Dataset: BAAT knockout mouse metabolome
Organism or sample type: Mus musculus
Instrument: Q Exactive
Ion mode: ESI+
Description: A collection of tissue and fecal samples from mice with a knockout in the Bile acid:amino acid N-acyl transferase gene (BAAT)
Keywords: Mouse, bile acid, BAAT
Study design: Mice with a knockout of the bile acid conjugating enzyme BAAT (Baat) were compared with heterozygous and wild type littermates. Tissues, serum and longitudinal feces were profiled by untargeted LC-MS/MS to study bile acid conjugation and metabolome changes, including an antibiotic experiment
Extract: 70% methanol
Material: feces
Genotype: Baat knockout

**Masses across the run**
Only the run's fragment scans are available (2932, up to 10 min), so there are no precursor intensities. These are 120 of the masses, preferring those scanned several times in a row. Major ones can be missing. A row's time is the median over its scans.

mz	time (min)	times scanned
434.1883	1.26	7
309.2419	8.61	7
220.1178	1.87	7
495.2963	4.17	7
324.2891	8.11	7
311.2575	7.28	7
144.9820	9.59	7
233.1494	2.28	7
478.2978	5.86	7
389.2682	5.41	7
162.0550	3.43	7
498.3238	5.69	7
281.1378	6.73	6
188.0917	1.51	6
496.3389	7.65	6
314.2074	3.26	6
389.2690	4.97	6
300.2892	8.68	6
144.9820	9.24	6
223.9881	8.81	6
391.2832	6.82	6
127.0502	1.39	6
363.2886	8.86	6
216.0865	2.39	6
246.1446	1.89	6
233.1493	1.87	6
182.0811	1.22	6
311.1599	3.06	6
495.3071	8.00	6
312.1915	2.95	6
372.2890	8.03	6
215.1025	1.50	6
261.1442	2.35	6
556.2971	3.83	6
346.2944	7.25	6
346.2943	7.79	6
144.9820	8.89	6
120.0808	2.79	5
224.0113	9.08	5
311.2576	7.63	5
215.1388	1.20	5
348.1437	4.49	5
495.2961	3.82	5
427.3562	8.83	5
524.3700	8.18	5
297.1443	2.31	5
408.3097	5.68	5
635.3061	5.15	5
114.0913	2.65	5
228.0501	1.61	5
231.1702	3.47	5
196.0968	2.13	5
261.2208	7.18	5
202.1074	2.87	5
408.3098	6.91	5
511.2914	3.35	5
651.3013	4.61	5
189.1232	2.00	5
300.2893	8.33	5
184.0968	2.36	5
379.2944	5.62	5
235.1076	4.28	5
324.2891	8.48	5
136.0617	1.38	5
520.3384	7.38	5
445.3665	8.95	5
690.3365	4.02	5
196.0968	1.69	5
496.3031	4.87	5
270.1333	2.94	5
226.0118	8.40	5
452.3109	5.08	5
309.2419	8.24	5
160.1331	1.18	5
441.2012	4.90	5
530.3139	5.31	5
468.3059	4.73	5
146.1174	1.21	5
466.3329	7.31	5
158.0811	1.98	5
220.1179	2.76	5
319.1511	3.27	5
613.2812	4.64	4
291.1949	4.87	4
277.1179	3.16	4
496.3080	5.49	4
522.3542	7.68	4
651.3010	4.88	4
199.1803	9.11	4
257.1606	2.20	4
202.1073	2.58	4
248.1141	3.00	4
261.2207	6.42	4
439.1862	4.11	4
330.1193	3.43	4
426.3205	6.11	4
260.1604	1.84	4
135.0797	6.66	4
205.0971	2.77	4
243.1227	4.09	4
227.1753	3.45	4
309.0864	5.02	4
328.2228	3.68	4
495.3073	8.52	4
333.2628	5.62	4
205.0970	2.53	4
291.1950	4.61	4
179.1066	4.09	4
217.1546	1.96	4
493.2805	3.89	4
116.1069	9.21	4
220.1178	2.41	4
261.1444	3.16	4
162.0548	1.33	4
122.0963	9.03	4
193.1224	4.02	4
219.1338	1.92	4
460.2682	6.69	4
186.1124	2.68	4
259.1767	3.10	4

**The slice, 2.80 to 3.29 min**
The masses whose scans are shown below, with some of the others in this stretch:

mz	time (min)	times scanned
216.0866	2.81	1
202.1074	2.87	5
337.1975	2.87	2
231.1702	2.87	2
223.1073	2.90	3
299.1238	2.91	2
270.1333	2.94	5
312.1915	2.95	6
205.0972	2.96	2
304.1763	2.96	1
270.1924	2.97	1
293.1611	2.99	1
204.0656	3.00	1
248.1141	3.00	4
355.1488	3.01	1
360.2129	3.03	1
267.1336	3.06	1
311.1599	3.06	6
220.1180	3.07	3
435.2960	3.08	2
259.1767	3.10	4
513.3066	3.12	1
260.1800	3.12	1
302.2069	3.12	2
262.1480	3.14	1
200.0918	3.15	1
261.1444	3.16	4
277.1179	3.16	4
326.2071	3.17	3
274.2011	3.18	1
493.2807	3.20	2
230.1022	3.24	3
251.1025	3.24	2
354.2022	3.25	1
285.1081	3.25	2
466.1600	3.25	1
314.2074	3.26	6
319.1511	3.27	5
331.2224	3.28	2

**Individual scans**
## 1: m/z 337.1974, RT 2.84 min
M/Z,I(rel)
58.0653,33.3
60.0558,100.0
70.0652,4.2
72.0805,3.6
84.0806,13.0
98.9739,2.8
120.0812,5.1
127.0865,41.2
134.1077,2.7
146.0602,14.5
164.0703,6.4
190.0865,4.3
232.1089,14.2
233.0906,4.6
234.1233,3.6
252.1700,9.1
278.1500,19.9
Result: By mass alone: 127.0865 C6H11N2O+, 84.0806 C5H10N+, 58.0653 C3H8N+. Ranked ion formulas (unconfirmed): C15H25N6O3+, score 0.21.

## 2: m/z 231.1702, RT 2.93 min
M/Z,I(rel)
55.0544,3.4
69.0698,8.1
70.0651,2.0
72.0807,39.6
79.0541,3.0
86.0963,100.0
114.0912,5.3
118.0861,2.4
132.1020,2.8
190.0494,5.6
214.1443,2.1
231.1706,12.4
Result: [M+H]+ of C11H22N2O3; a weak lead is H-Ile-Val-OH, CCC(C)C(N)C(=O)NC(C(=O)O)C(C)C or something close to it.
Peak formulas, by exact mass:
m/z 69.0698 C5H9+ loss of C6H14N2O3
m/z 72.0807 C4H10N+ loss of C7H13NO3
m/z 86.0963 C5H12N+ loss of C6H11NO3
m/z 114.0912 C6H12NO+ loss of C5H11NO2
m/z 231.1706 precursor

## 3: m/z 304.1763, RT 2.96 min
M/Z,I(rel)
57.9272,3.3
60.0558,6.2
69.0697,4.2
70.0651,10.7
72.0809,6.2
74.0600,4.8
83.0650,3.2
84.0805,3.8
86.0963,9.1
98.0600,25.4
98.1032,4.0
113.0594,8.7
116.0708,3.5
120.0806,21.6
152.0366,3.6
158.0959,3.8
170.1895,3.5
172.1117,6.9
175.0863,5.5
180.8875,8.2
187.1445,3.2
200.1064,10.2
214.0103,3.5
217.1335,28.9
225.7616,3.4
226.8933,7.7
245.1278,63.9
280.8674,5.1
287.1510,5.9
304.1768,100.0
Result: Likely N=C(N)NCCCC1NC(=O)C(Cc2ccccc2)NC1=O or a close isomer (C15H21N5O2, [M+H]+). Class: Carboxylic acids and derivatives.
Peak formulas, by exact mass:
m/z 69.0697 C5H9+
m/z 70.0651 C4H8N+
m/z 72.0809 C4H10N+
m/z 74.0600 C3H8NO+
m/z 84.0805 C5H10N+
m/z 86.0963 C5H12N+
m/z 98.0600 C5H8NO+
m/z 113.0594 C6H9O2+ loss of C9H13N5
m/z 116.0708 C5H10NO2+ loss of C10H12N4
m/z 120.0806 C8H10N+ loss of C7H12N4O2
m/z 158.0959 C11H12N+ loss of C4H10N4O2
m/z 172.1117 C12H14N+ loss of C3H8N4O2
m/z 175.0863 C10H11N2O+ loss of C5H11N3O
m/z 187.1445 C9H19N2O2+ loss of C6H3N3
m/z 200.1064 C13H14NO+ loss of C2H8N4O
m/z 217.1335 C13H17N2O+ loss of C2H5N3O
m/z 245.1278 C14H17N2O2+ loss of CH5N3
m/z 304.1768 precursor

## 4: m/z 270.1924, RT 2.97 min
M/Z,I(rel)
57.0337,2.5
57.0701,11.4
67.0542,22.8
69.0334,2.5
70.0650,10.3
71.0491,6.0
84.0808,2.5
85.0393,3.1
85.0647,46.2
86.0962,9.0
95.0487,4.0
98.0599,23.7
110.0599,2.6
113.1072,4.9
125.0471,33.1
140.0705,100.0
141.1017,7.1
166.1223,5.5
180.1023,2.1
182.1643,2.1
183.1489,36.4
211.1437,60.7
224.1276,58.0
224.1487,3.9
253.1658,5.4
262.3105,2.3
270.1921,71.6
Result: [M+H]+ of C12H23N5O2; a weak lead is cyclo(L-Leu-Arg), CC(C)CC1NC(=O)C(CCCNC(=N)N)NC1=O or something close to it. Class: Carboxylic acids and derivatives.
Candidates for C12H23N5O2 [M+H]+, with the chance of each:
cyclo(L-Leu-Arg), CC(C)CC1NC(=O)C(CCCNC(=N)N)NC1=O 41%
CCC(C)C1NC(=O)C(CCCNC(=N)N)NC1=O (in silico) 5%
not listed 54%
Peak formulas, by exact mass:
m/z 57.0701 C4H9+
m/z 67.0542 C5H7+
m/z 70.0650 C4H8N+
m/z 71.0491 C4H7O+ loss of C8H17N5O
m/z 85.0647 C5H9O+ loss of C7H15N5O
m/z 86.0962 C5H12N+ loss of C7H12N4O2
m/z 98.0599 C5H8NO+ loss of C7H16N4O
m/z 113.1072 C6H13N2+ loss of C6H11N3O2
m/z 125.0471 C6H7NO2+•
m/z 140.0705 C7H10NO2+ loss of C5H14N4
m/z 141.1017 C7H13N2O+ loss of C5H11N3O
m/z 166.1223 C10H16NO+ loss of C2H8N4O
m/z 183.1489 C10H19N2O+ loss of C2H5N3O
m/z 211.1437 C11H19N2O2+ loss of CH5N3
m/z 253.1658 C12H21N4O2+ loss of NH3
m/z 270.1921 precursor

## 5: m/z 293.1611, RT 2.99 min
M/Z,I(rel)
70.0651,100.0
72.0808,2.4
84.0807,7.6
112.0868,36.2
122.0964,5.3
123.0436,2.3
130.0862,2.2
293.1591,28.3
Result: Best ion formula, uncertain: C14H21N4O3+.
Peak formulas, by exact mass:
m/z 70.0651 C4H8N+
m/z 84.0807 C5H10N+
m/z 112.0868 C5H10N3+ loss of C9H11NO3
m/z 122.0964 C8H12N+ loss of C6H9N3O3
m/z 293.1591 precursor

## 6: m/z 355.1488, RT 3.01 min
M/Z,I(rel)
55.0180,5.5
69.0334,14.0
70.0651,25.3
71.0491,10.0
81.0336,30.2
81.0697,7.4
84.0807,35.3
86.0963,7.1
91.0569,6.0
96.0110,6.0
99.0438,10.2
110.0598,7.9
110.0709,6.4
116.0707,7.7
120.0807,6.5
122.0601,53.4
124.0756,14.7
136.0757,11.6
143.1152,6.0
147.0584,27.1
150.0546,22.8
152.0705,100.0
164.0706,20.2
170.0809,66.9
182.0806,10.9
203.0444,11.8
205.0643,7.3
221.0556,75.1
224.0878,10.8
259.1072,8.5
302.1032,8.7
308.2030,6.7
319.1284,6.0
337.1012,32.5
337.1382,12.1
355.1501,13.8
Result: Best ion formula, uncertain: C16H23N2O7+.
Peak formulas, by exact mass:
m/z 55.0180 C3H3O+
m/z 69.0334 C4H5O+
m/z 70.0651 C4H8N+
m/z 71.0491 C4H7O+
m/z 81.0336 C5H5O+
m/z 81.0697 C6H9+
m/z 84.0807 C5H10N+
m/z 86.0963 C5H12N+
m/z 99.0438 C5H7O2+
m/z 110.0598 C6H8NO+
m/z 116.0707 C5H10NO2+
m/z 120.0807 C8H10N+
m/z 122.0601 C7H8NO+
m/z 124.0756 C7H10NO+
m/z 136.0757 C8H10NO+
m/z 150.0546 C8H8NO2+
m/z 152.0705 C8H10NO2+
m/z 164.0706 C9H10NO2+ loss of C7H13NO5
m/z 170.0809 C8H12NO3+ loss of C8H11NO4
m/z 182.0806 C9H12NO3+ loss of C7H11NO4
m/z 205.0643 C15H9O+
m/z 221.0556 C10H9N2O4+ loss of C6H14O3
m/z 259.1072 C14H15N2O3+
m/z 319.1284 C16H19N2O5+ loss of 2 H2O
m/z 337.1382 C16H21N2O6+ loss of H2O
m/z 355.1501 precursor

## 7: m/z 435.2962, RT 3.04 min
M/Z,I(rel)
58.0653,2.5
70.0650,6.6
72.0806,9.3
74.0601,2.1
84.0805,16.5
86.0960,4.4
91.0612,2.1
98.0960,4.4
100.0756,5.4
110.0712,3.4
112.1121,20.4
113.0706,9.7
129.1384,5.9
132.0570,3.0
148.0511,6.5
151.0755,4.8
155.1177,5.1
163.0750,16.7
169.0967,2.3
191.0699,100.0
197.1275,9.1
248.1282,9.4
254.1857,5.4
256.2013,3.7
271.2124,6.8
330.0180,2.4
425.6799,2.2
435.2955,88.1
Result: By mass alone: 155.1177 C8H15N2O+, 129.1384 C7H17N2+, 113.0706 C5H9N2O+, 112.1121 C7H14N+, 100.0756 C5H10NO+, 84.0805 C5H10N+, 72.0806 C4H10N+, 70.0650 C4H8N+. Ranked ion formulas (unconfirmed): C23H39N4O4+, score 0.46.

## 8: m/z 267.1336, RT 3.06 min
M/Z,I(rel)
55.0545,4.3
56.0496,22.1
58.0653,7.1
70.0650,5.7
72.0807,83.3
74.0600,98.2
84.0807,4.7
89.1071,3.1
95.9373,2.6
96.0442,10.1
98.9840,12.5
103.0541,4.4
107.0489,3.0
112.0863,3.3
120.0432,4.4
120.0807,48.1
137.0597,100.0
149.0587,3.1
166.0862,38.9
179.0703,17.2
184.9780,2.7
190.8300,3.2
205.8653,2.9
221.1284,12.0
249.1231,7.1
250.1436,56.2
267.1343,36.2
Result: Likely H-Thr-Phe-OH, CC(O)C(N)C(=O)NC(Cc1ccccc1)C(=O)O or a close isomer (C13H18N2O4, [M+H]+).
Peak formulas, by exact mass:
m/z 55.0545 C4H7+
m/z 56.0496 C3H6N+
m/z 58.0653 C3H8N+
m/z 70.0650 C4H8N+ loss of C9H11NO4
m/z 72.0807 C4H10N+ loss of C9H9NO4
m/z 74.0600 C3H8NO+ loss of C10H11NO3
m/z 84.0807 C5H10N+ loss of C8H9NO4
m/z 96.0442 C5H6NO+ loss of C8H13NO3
m/z 103.0541 C8H7+ loss of C5H12N2O4
m/z 120.0807 C8H10N+ loss of C5H9NO4
m/z 137.0597 C8H9O2+ loss of C5H10N2O2
m/z 166.0862 C9H12NO2+ loss of C4H7NO2
m/z 179.0703 C10H11O3+ loss of C3H8N2O
m/z 221.1284 C12H17N2O2+ loss of CH2O2
m/z 249.1231 C13H17N2O3+ loss of H2O
m/z 267.1343 precursor

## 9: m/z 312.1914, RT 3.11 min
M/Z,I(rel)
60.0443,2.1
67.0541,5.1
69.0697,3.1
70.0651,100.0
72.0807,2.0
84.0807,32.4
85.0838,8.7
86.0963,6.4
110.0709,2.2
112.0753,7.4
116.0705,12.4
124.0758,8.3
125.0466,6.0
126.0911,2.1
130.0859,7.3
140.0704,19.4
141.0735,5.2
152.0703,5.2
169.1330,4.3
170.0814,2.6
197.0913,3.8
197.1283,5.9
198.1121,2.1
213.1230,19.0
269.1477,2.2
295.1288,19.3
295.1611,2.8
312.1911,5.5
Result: [M+H]+ of C15H25N3O4; a weak lead is Val-pro-pro, CC(C)C(N)C(=O)N1CCCC1C(=O)N1CCCC1C(=O)O or something close to it.
Candidates for C15H25N3O4 [M+H]+, with the chance of each:
Val-pro-pro, CC(C)C(N)C(=O)N1CCCC1C(=O)N1CCCC1C(=O)O 18%
Pro-Val-Pro, CC(C)C(NC(=O)C1CCCN1)C(=O)N1CCCC1C(=O)O 12%
not listed 70%
Peak formulas, by exact mass:
m/z 67.0541 C5H7+
m/z 70.0651 C4H8N+
m/z 84.0807 C5H10N+
m/z 86.0963 C5H12N+
m/z 112.0753 C6H10NO+
m/z 116.0705 C5H10NO2+ loss of C10H16N2O2
m/z 124.0758 C7H10NO+ loss of C8H16N2O3
m/z 130.0859 C6H12NO2+ loss of C9H14N2O2
m/z 140.0704 C7H10NO2+ loss of C8H16N2O2
m/z 152.0703 C8H10NO2+ loss of C7H16N2O2
m/z 169.1330 C9H17N2O+ loss of C6H9NO3
m/z 197.1283 C10H17N2O2+ loss of C5H9NO2
m/z 213.1230 C10H17N2O3+ loss of C5H9NO
m/z 312.1911 precursor

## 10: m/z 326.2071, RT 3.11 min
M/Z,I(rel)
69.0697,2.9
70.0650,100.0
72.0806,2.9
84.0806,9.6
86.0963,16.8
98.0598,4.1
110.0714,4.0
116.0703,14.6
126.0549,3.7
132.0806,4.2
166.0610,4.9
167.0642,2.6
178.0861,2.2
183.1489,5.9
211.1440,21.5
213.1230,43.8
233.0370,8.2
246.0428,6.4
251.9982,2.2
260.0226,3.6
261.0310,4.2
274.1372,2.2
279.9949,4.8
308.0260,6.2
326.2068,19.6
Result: [M+H]+ of C16H27N3O4; a weak lead is Ile-Pro-Pro, CCC(C)C(N)C(=O)N1CCCC1C(=O)N1CCCC1C(=O)O or something close to it. Class: Polypeptides.
Peak formulas, by exact mass:
m/z 70.0650 C4H8N+
m/z 84.0806 C5H10N+
m/z 86.0963 C5H12N+
m/z 98.0598 C5H8NO+
m/z 116.0703 C5H10NO2+
m/z 132.0806 C9H10N+ loss of C7H18N2O4
m/z 166.0610 C7H8N3O2+ loss of C9H20O2
m/z 183.1489 C10H19N2O+ loss of C6H9NO3
m/z 211.1440 C11H19N2O2+ loss of C5H9NO2
m/z 213.1230 C10H17N2O3+ loss of C6H11NO
m/z 326.2068 precursor

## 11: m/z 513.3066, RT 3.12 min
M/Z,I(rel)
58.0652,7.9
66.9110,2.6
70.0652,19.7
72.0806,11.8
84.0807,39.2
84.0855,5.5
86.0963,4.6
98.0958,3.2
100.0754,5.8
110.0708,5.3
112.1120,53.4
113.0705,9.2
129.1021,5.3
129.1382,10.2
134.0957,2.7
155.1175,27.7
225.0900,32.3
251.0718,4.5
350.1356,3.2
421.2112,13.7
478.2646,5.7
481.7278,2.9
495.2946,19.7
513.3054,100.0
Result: Ranked ion formulas (unconfirmed): C28H41N4O5+, score 0.51. The first would be C28H40N4O5 as [M+H]+. If C28H41N4O5+: peaks explained: 495.2946 C28H39N4O4+, 421.2112 C25H29N2O4+, 225.0900 C15H13O2+, 155.1175 C8H15N2O+, 134.0957 C9H12N+, 129.1382 C7H17N2+, 129.1021 C6H13N2O+, 113.0705 C5H9N2O+, 112.1120 C7H14N+, 110.0708 C5H8N3+, 100.0754 C5H10NO+, 98.0958 C6H12N+, 86.0963 C5H12N+, 84.0807 C5H10N+, 72.0806 C4H10N+, 70.0652 C4H8N+, 58.0652 C3H8N+.

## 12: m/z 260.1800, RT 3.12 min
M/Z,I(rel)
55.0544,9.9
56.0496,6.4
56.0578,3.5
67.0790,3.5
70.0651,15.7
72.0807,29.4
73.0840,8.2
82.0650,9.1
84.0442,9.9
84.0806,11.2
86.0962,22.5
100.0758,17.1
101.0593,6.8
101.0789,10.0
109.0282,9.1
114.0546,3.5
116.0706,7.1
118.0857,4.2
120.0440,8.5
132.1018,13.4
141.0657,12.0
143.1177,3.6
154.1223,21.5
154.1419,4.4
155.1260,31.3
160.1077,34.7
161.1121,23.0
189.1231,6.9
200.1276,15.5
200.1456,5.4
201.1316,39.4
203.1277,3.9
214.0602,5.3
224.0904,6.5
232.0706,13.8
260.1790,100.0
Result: Best ion formula, uncertain: C11H23N4O3+. The selected precursor is its M+1 isotope peak.

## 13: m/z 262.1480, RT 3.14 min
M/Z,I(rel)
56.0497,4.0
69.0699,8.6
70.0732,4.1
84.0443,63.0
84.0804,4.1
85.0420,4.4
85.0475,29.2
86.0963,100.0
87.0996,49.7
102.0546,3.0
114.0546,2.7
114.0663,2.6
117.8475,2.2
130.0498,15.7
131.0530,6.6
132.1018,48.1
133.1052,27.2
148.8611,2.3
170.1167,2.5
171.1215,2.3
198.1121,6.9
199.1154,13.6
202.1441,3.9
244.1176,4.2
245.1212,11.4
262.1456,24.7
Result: Losses from the precursor: NH3 to 245.1212, C5H7NO3 to 133.1052. By mass alone: 132.1018 C6H14NO2+, 130.0498 C5H8NO3+, 86.0963 C5H12N+, 84.0443 C4H6NO+, 69.0699 C5H9+.

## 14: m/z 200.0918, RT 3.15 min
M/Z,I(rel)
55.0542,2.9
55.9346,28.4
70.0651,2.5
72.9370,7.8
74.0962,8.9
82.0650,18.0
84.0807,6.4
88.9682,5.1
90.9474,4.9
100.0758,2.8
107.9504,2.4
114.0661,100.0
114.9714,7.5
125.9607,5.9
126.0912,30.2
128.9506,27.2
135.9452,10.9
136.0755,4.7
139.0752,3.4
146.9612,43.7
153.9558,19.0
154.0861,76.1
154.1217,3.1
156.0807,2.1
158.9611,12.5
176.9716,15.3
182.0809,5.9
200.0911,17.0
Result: Composition C9H14NO4+; not identified further. A better scan would help confirm this.

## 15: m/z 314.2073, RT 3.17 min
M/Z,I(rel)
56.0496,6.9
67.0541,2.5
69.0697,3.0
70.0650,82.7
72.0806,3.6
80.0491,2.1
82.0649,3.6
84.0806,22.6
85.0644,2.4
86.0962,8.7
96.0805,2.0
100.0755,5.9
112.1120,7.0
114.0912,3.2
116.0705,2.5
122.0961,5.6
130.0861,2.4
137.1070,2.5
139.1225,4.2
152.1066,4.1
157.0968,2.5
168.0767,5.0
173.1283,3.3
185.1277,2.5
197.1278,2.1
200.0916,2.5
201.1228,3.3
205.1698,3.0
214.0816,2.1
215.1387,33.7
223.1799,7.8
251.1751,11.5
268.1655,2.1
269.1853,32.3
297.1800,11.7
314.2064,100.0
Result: Ion C15H28N3O4+, likely [M+H]+ of C15H27N3O4; structure open. A better scan would help confirm this.
Candidates for C15H27N3O4 [M+H]+, with the chance of each:
Val-Pro-Val, CC(C)C(N)C(=O)N1CCCC1C(=O)NC(C(=O)O)C(C)C 18%
Pro-Val-Val, CC(C)C(NC(=O)C(NC(=O)C1CCCN1)C(C)C)C(=O)O 7%
Val-Val-Pro, CC(C)C(N)C(=O)NC(C(=O)N1CCCC1C(=O)O)C(C)C 5%
not listed 70%
Peak formulas, by exact mass:
m/z 56.0496 C3H6N+
m/z 70.0650 C4H8N+
m/z 72.0806 C4H10N+
m/z 82.0649 C5H8N+
m/z 84.0806 C5H10N+
m/z 86.0962 C5H12N+
m/z 100.0755 C5H10NO+
m/z 112.1120 C7H14N+
m/z 122.0961 C8H12N+ loss of C7H16N2O4
m/z 139.1225 C8H15N2+ loss of C7H13NO4
m/z 152.1066 C9H14NO+ loss of C6H14N2O3
m/z 168.0767 C7H10N3O2+ loss of C8H18O2
m/z 215.1387 C10H19N2O3+ loss of C5H9NO
m/z 223.1799 C13H23N2O+ loss of C2H5NO3
m/z 251.1751 C14H23N2O2+ loss of CH5NO2
m/z 269.1853 C14H25N2O3+ loss of CH3NO
m/z 297.1800 C15H25N2O4+ loss of NH3
m/z 314.2064 precursor

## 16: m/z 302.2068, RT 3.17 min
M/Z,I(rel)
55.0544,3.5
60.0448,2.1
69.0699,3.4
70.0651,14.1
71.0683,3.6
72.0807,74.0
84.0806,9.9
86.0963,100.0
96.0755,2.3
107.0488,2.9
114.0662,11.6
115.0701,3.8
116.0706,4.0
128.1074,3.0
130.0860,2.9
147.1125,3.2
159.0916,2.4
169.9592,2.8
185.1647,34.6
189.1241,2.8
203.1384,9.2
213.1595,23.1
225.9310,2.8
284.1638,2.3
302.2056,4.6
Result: [M+H]+ of C14H27N3O4; a weak lead is Ile-Val-Ala, CCC(C)C(N)C(=O)NC(C(=O)NC(C)C(=O)O)C(C)C or something close to it. Class: Polypeptides.
Candidates for C14H27N3O4 [M+H]+, with the chance of each:
Ile-Val-Ala, CCC(C)C(N)C(=O)NC(C(=O)NC(C)C(=O)O)C(C)C 24%
Val-Ile-Ala, CCC(C)C(NC(=O)C(N)C(C)C)C(=O)NC(C)C(=O)O 4%
Leu-Val-Ala, CC(C)CC(N)C(=O)NC(C(=O)NC(C)C(=O)O)C(C)C 3%
not listed 69%
Peak formulas, by exact mass:
m/z 70.0651 C4H8N+
m/z 72.0807 C4H10N+
m/z 84.0806 C5H10N+
m/z 86.0963 C5H12N+
m/z 114.0662 C4H8N3O+ loss of C10H20O3
m/z 185.1647 C10H21N2O+ loss of C4H7NO3
m/z 203.1384 C9H19N2O3+ loss of C5H9NO
m/z 213.1595 C11H21N2O2+ loss of C3H7NO2
m/z 302.2056 precursor

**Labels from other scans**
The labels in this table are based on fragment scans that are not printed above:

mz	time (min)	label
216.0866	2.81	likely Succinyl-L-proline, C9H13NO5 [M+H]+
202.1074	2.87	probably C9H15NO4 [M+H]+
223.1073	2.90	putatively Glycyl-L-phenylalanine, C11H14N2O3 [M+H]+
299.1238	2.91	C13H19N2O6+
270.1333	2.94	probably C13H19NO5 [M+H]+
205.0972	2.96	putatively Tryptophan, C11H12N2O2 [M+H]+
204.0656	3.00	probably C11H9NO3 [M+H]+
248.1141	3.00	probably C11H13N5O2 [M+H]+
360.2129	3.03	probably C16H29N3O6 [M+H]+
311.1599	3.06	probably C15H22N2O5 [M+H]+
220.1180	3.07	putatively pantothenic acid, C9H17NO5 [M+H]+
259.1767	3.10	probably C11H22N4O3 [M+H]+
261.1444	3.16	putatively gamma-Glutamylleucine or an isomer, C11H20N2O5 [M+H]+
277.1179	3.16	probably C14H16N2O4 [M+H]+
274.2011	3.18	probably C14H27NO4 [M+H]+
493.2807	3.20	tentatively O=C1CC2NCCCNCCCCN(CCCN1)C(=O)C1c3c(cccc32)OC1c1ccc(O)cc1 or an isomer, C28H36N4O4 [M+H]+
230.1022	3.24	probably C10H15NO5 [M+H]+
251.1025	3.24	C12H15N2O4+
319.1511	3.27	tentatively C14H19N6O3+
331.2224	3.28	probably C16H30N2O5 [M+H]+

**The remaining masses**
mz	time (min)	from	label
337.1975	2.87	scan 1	unknown
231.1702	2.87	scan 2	tentatively H-Ile-Val-OH or an isomer, C11H22N2O3 [M+H]+
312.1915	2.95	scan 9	tentatively Val-pro-pro or an isomer, C15H25N3O4 [M+H]+
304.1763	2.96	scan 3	likely N=C(N)NCCCC1NC(=O)C(Cc2ccccc2)NC1=O or an isomer, C15H21N5O2 [M+H]+
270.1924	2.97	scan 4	tentatively cyclo(L-Leu-Arg) or an isomer, C12H23N5O2 [M+H]+
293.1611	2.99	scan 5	tentatively C14H21N4O3+
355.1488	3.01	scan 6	tentatively C16H23N2O7+
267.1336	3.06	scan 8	likely H-Thr-Phe-OH or an isomer, C13H18N2O4 [M+H]+
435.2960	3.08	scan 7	unknown
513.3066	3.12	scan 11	unknown
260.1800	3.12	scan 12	perhaps an isotope peak of C11H23N4O3+
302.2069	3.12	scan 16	tentatively Ile-Val-Ala or an isomer, C14H27N3O4 [M+H]+
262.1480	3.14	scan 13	unknown
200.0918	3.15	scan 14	probably C9H14NO4+
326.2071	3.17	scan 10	tentatively Ile-Pro-Pro or an isomer, C16H27N3O4 [M+H]+
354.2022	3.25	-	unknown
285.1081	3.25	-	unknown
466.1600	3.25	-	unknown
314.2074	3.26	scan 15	probably C15H27N3O4 [M+H]+